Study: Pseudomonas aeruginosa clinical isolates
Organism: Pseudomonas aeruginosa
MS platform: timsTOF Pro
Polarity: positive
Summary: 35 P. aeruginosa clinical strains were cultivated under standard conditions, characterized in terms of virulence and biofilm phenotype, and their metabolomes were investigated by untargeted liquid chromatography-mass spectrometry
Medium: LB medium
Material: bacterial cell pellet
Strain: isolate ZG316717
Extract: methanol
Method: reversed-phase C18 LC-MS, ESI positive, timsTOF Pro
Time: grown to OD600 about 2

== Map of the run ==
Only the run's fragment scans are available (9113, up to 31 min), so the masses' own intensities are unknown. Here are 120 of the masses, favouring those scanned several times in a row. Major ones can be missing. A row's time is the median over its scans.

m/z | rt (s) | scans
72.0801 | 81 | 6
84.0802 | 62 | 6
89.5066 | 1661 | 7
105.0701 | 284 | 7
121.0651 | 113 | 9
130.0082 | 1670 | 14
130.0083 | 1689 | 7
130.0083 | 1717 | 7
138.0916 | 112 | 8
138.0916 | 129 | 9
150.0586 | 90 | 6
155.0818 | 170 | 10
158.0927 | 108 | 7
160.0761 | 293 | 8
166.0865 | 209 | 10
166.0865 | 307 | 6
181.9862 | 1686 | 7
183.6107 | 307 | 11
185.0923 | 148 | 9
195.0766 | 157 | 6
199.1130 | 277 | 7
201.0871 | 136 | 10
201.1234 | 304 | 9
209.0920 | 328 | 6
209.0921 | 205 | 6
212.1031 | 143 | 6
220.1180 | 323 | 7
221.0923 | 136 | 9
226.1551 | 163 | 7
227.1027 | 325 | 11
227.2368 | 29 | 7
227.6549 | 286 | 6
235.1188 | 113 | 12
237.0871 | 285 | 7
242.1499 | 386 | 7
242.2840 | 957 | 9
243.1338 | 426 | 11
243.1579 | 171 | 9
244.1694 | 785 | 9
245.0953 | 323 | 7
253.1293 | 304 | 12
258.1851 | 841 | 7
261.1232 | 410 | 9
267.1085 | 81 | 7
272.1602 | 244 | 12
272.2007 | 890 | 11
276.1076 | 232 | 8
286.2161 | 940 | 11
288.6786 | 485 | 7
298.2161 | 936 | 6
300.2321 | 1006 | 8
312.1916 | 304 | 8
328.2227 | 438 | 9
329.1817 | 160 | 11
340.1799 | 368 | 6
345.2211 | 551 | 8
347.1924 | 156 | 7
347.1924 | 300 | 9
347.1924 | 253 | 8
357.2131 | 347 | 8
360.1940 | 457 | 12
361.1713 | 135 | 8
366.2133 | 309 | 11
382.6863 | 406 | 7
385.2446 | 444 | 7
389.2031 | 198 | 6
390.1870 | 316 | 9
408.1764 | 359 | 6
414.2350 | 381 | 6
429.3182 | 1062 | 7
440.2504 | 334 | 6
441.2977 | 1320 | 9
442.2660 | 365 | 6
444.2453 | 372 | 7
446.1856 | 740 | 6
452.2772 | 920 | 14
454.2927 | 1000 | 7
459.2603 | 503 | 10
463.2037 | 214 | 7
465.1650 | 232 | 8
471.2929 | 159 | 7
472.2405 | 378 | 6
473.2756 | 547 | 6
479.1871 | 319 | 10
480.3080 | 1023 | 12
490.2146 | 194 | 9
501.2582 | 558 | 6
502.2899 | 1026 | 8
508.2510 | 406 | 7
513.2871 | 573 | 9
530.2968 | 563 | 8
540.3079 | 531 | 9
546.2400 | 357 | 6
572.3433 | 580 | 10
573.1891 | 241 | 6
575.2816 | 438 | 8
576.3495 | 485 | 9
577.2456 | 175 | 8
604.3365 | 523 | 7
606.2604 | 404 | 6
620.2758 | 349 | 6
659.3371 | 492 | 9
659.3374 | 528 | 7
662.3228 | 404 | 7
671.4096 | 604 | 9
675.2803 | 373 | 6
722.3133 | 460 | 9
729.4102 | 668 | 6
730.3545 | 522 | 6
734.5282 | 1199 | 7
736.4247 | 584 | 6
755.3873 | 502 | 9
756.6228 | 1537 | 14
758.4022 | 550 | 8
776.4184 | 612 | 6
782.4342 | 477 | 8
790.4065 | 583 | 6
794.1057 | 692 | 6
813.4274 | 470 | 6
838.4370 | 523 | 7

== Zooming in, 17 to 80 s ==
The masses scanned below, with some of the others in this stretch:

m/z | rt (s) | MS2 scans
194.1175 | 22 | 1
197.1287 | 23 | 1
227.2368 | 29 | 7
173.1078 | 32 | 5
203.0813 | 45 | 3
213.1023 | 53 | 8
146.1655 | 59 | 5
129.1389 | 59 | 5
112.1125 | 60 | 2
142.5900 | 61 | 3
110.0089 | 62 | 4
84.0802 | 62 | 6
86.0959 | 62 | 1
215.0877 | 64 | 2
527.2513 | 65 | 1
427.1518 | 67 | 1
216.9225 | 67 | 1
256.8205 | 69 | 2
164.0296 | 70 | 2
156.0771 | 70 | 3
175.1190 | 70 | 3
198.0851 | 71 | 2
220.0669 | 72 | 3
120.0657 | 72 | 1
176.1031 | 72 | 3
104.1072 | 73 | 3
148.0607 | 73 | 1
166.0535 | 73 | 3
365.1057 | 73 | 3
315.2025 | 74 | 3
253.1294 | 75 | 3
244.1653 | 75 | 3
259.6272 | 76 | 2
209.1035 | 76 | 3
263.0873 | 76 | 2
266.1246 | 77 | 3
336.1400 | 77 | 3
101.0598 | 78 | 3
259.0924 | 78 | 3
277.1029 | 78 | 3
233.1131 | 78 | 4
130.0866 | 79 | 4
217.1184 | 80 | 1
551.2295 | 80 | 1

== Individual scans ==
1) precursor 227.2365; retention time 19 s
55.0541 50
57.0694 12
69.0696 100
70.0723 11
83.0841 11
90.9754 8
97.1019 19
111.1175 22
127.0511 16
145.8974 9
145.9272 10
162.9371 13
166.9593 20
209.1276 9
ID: The ion is C15H31O+. Estimated probability 1.00.
Peaks:
55.0541 = C4H7+
57.0694 = C4H9+
69.0696 = C5H9+
97.1019 = C7H13+
111.1175 = C8H15+

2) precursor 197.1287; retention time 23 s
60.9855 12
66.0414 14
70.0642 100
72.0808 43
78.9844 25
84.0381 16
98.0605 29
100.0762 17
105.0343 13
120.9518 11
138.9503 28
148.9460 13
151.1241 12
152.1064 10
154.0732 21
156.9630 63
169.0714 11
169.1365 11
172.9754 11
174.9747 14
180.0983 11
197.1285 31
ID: Ion formula probably C10H17N2O2+.

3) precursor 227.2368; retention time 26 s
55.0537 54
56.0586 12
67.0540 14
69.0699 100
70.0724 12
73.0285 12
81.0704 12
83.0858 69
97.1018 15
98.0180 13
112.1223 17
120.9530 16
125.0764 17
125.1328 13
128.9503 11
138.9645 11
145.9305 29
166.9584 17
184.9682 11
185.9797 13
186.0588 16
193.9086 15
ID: The ion is C15H31O+. Estimated probability 0.94.
Chance of each structure for C15H30O [M+H]+:
3-methyltetradec-2-en-7-ol, CC=C(C)CCCC(O)CCCCCCC 0.15
pentadec-8-en-7-ol, CCCCCCC=CC(O)CCCCCC 0.05
2-cyclododecylpropan-1-ol, CC(CO)C1CCCCCCCCCCC1 0.05
other 0.75
Peaks:
55.0537 = C4H7+
67.0540 = C5H7+
69.0699 = C5H9+
81.0704 = C6H9+
83.0858 = C6H11+
97.1018 = C7H13+
125.1328 = C9H17+

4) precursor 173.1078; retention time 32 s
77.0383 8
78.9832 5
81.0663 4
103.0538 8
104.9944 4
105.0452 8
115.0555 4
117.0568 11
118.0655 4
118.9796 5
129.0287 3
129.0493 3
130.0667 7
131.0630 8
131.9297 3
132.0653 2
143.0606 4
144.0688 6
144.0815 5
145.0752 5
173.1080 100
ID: The ion is C11H13N2+. Estimated probability 0.91.
Peaks:
77.0383 = C6H5+
103.0538 = C8H7+
105.0452 = C6H5N2+
117.0568 = C8H7N+•
118.0655 = C8H8N+
143.0606 = C9H7N2+
144.0688 = C9H8N2+•
144.0815 = C10H10N+
145.0752 = C9H9N2+
173.1080 = C11H13N2+ (precursor)

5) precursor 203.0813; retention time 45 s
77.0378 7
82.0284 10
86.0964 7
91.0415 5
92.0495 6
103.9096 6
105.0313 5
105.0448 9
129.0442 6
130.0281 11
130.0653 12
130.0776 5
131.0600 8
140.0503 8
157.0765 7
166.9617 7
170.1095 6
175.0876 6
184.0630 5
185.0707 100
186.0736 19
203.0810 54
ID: Formula C11H10N2O2, ion [M+H]+. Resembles Vasicinone (O=c1c2ccccc2nc2n1CCC2O) but not peak for peak; possibly an isomer. (Diazanaphthalenes).
Peaks:
77.0378 = C6H5+
82.0284 = C4H4NO+
130.0653 = C9H8N+
140.0503 = C10H6N+
157.0765 = C10H9N2+
185.0707 = C11H9N2O+
203.0810 = C11H11N2O2+ (precursor)

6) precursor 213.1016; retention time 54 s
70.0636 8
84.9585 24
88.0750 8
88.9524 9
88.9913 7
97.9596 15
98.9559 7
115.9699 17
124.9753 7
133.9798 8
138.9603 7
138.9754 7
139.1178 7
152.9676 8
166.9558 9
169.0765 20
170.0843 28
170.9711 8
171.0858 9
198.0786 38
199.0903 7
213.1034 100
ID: The ion is C13H13N2O+.

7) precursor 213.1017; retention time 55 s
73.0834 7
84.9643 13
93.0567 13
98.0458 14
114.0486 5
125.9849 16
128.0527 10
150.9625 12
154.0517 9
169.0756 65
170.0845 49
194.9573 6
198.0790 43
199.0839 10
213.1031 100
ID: C13H13N2O+; most likely C13H12N2O as [M+H]+. No structure assigned. Estimated probability 0.93.
Chance of each structure for C13H12N2O [M+H]+:
Harmine, COc1ccc2c(c1)[nH]c1c(C)nccc12 0.39
6-Methoxyharman, COc1ccc2[nH]c3c(C)nccc3c2c1 0.06
other 0.55
Peaks:
93.0567 = C6H7N+•
154.0517 = C10H6N2+•
169.0756 = C11H9N2+
170.0845 = C11H10N2+•
198.0790 = C12H10N2O+•
213.1031 = C13H13N2O+ (precursor)

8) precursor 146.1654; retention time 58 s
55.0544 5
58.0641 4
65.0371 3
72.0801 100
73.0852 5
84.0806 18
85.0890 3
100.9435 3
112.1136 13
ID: [M+H]+, C7H19N3, NCCCCNCCCN, spermidine [level 2]. (Organic nitrogen compounds / Organonitrogen compounds).
Peaks:
72.0801 = C4H10N+

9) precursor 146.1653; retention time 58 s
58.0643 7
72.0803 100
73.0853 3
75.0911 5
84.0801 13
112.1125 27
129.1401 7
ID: Putatively spermidine (C7H19N3, [M+H]+): NCCCCNCCCN. Compound class: Organonitrogen compounds.
Peaks:
58.0643 = C3H8N+
72.0803 = C4H10N+
75.0911 = C3H11N2+

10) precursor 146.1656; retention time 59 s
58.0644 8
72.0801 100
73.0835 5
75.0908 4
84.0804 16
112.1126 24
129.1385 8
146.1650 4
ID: Neutral formula C7H19N3 ([M+H]+); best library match spermidine, SMILES NCCCCNCCCN. Belongs to Organic nitrogen compounds / Organonitrogen compounds.
Peaks:
58.0644 = C3H8N+
72.0801 = C4H10N+
75.0908 = C3H11N2+
129.1385 = C7H17N2+
146.1650 = C7H20N3+ (precursor)

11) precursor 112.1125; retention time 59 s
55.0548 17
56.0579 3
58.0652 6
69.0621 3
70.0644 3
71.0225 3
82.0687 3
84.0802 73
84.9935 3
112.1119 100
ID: The ion is C7H14N+. May be an in-source fragment. Estimated probability 1.00.
Peaks:
55.0548 = C4H7+
58.0652 = C3H8N+
84.0802 = C5H10N+
112.1119 = C7H14N+ (precursor)

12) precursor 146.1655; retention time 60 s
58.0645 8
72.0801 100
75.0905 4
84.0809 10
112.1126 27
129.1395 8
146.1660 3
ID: Level 2: spermidine | C7H19N3 | [M+H]+ | NCCCCNCCCN. Compound class: Organonitrogen compounds.
Peaks:
58.0645 = C3H8N+
72.0801 = C4H10N+
129.1395 = C7H17N2+
146.1660 = C7H20N3+ (precursor)

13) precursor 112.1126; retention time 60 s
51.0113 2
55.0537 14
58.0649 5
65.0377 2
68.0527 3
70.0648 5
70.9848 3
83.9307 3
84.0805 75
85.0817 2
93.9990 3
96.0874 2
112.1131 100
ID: The ion is C7H14N+. May be an in-source fragment. Estimated probability 1.00.
Peaks:
55.0537 = C4H7+
58.0649 = C3H8N+
70.0648 = C4H8N+
84.0805 = C5H10N+
112.1131 = C7H14N+ (precursor)

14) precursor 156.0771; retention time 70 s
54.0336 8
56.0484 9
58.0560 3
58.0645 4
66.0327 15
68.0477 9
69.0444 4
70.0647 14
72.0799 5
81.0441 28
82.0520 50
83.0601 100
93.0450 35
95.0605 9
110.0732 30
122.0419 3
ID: [M+H]+ of histidine (C6H9N3O2); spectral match. NC(Cc1cnc[nH]1)C(=O)O. Belongs to Organic acids and derivatives / Carboxylic acids and derivatives.
Peaks:
54.0336 = C3H4N+
81.0441 = C4H5N2+
83.0601 = C4H7N2+
93.0450 = C5H5N2+
95.0605 = C5H7N2+

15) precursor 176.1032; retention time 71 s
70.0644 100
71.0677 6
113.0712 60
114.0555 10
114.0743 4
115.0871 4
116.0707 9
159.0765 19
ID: Citrulline, C6H13N3O3, [M+H]+, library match (level 2). SMILES NC(=O)NCCCC(N)C(=O)O. Compound class: Organic acids and derivatives / Carboxylic acids and derivatives.
Peaks:
70.0644 = C4H8N+
113.0712 = C5H9N2O+
114.0555 = C5H8NO2+
115.0871 = C5H11N2O+
116.0707 = C5H10NO2+
159.0765 = C6H11N2O3+

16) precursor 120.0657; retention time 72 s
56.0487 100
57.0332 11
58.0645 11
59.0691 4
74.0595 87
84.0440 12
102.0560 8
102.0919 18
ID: C4H10NO3+; most likely C4H9NO3 as [M+H]+. No structure assigned. Estimated probability 0.98. Class: Carboxylic acids and derivatives.
Chance of each structure for C4H9NO3 [M+H]+:
threonine, CC(O)C(N)C(=O)O 0.16
other 0.84
Peaks:
56.0487 = C3H6N+
57.0332 = C3H5O+
58.0645 = C3H8N+
74.0595 = C3H8NO+
84.0440 = C4H6NO+

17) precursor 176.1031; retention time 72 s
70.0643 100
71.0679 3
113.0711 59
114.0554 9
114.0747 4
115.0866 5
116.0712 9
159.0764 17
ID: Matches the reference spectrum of Citrulline. Formula C6H13N3O3, ion [M+H]+, structure O=C(N)NCCCC(N)C(=O)O. (Organic acids and derivatives / Carboxylic acids and derivatives).
Peaks:
70.0643 = C4H8N+
113.0711 = C5H9N2O+
114.0554 = C5H8NO2+
115.0866 = C5H11N2O+
116.0712 = C5H10NO2+
159.0764 = C6H11N2O3+

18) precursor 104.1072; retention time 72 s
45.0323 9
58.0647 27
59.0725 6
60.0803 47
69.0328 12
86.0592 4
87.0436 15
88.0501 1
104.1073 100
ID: C5H14NO, seen as [M]+; assigned to Choline, C[N+](C)(C)CCO. Estimated probability 0.93. Class: Organonitrogen compounds.
Chance of each structure for C5H14NO [M]+:
Choline, C[N+](C)(C)CCO 0.93
other 0.07
Peaks:
58.0647 = C3H8N+ dimethyliminium
60.0803 = C3H10N+ protonated trimethylamine
104.1073 = C5H14NO+ (precursor)

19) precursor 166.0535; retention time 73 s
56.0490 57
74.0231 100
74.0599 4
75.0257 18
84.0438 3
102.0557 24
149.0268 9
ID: Level 2: Methionine sulfoxide | C5H11NO3S | [M+H]+ | [S+](C)([O-])CCC(N)C(=O)O. Class: Organic acids and derivatives > Carboxylic acids and derivatives.
Peaks:
56.0490 = C3H6N+
74.0231 = C2H4NO2+
74.0599 = C3H8NO+
102.0557 = C4H8NO2+
149.0268 = C5H9O3S+

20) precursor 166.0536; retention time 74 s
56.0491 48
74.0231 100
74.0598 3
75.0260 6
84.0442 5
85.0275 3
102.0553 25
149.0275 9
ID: [M+H]+, C5H11NO3S, C[S+]([O-])CCC(N)C(=O)O, Methionine sulfoxide [level 2]. Compound class: Carboxylic acids and derivatives.
Peaks:
56.0491 = C3H6N+
74.0231 = C2H4NO2+
74.0598 = C3H8NO+
84.0442 = C4H6NO+
85.0275 = C4H5O2+
102.0553 = C4H8NO2+
149.0275 = C5H9O3S+

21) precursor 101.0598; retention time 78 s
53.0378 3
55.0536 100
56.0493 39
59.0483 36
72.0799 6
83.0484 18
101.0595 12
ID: C5H9O2+; most likely C5H8O2 as [M+H]+. No structure assigned. Estimated probability 0.98.
Chance of each structure for C5H8O2 [M+H]+:
5-valerolactone, O=C1CCCCO1 0.49
4-pentenoic acid, C=CCCC(=O)O 0.05
Gamma-Valerolactone, CC1CCC(=O)O1 0.05
Glutaraldehyde, O=CCCCC=O 0.03
other 0.38
Peaks:
55.0536 = C4H7+
59.0483 = C3H7O+
83.0484 = C5H7O+
101.0595 = C5H9O2+ (precursor)

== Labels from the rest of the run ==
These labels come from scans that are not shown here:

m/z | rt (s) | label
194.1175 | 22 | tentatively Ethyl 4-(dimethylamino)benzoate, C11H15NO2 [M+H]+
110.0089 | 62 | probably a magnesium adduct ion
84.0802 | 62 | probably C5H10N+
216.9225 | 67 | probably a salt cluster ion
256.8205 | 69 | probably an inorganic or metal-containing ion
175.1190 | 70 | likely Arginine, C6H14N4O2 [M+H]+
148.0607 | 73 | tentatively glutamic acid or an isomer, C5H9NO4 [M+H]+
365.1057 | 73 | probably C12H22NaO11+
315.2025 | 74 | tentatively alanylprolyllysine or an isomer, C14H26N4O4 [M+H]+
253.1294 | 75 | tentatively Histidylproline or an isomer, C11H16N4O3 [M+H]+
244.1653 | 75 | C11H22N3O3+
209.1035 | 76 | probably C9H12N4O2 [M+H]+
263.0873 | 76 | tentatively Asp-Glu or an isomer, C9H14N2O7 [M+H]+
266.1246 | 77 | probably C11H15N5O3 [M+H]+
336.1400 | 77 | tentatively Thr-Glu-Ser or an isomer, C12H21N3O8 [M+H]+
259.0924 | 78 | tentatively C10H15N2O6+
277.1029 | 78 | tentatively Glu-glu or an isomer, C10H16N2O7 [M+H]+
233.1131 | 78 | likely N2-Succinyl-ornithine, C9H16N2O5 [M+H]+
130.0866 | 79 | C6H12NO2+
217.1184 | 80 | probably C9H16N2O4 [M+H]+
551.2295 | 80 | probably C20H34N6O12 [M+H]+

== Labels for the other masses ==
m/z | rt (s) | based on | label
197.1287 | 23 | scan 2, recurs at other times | tentatively C10H17N2O2+ (perhaps background, or a peak's tail)
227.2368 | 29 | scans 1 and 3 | C15H31O+
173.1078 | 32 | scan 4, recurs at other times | C11H13N2+ (perhaps background, or a peak's tail)
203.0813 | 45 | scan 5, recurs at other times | tentatively Vasicinone or an isomer, C11H10N2O2 [M+H]+ (perhaps background, or a peak's tail)
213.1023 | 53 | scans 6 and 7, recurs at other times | probably C13H12N2O [M+H]+ (perhaps background, or a peak's tail)
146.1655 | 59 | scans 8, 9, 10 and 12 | putatively spermidine, C7H19N3 [M+H]+
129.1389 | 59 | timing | probably [M+H-NH3]+ of the molecule that gives 146.1655 (putatively spermidine)
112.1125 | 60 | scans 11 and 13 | C7H14N+
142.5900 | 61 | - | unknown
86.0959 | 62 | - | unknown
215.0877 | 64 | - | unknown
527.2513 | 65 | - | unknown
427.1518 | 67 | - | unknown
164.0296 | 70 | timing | probably [M+2Na-H]+ of the molecule that gives 120.0657 (C4H9NO3)
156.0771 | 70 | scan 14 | putatively histidine, C6H9N3O2 [M+H]+
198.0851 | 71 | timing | probably [M+Na]+ of the molecule that gives 176.1031 (putatively Citrulline)
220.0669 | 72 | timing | probably [M+2Na-H]+ of the molecule that gives 176.1031 (putatively Citrulline)
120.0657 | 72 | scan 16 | probably C4H9NO3 [M+H]+
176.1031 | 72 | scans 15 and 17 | putatively Citrulline, C6H13N3O3 [M+H]+
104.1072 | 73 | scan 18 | Choline, C5H14NO [M]+
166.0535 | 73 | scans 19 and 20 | putatively Methionine sulfoxide, C5H11NO3S [M+H]+
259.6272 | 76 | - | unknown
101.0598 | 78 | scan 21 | probably C5H8O2 [M+H]+

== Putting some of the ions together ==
- At 59 s, 2 masses probably come from one molecule, putatively spermidine (C7H19N3): 146.1655 [M+H]+ and 129.1389 [M+H-NH3]+.
- At 72 s, 2 masses probably come from one molecule, C4H9NO3: 120.0657 [M+H]+ and 164.0296 [M+2Na-H]+.
- At 72 s, 3 masses probably come from one molecule, putatively Citrulline (C6H13N3O3): 176.1031 [M+H]+, 198.0851 [M+Na]+ and 220.0669 [M+2Na-H]+.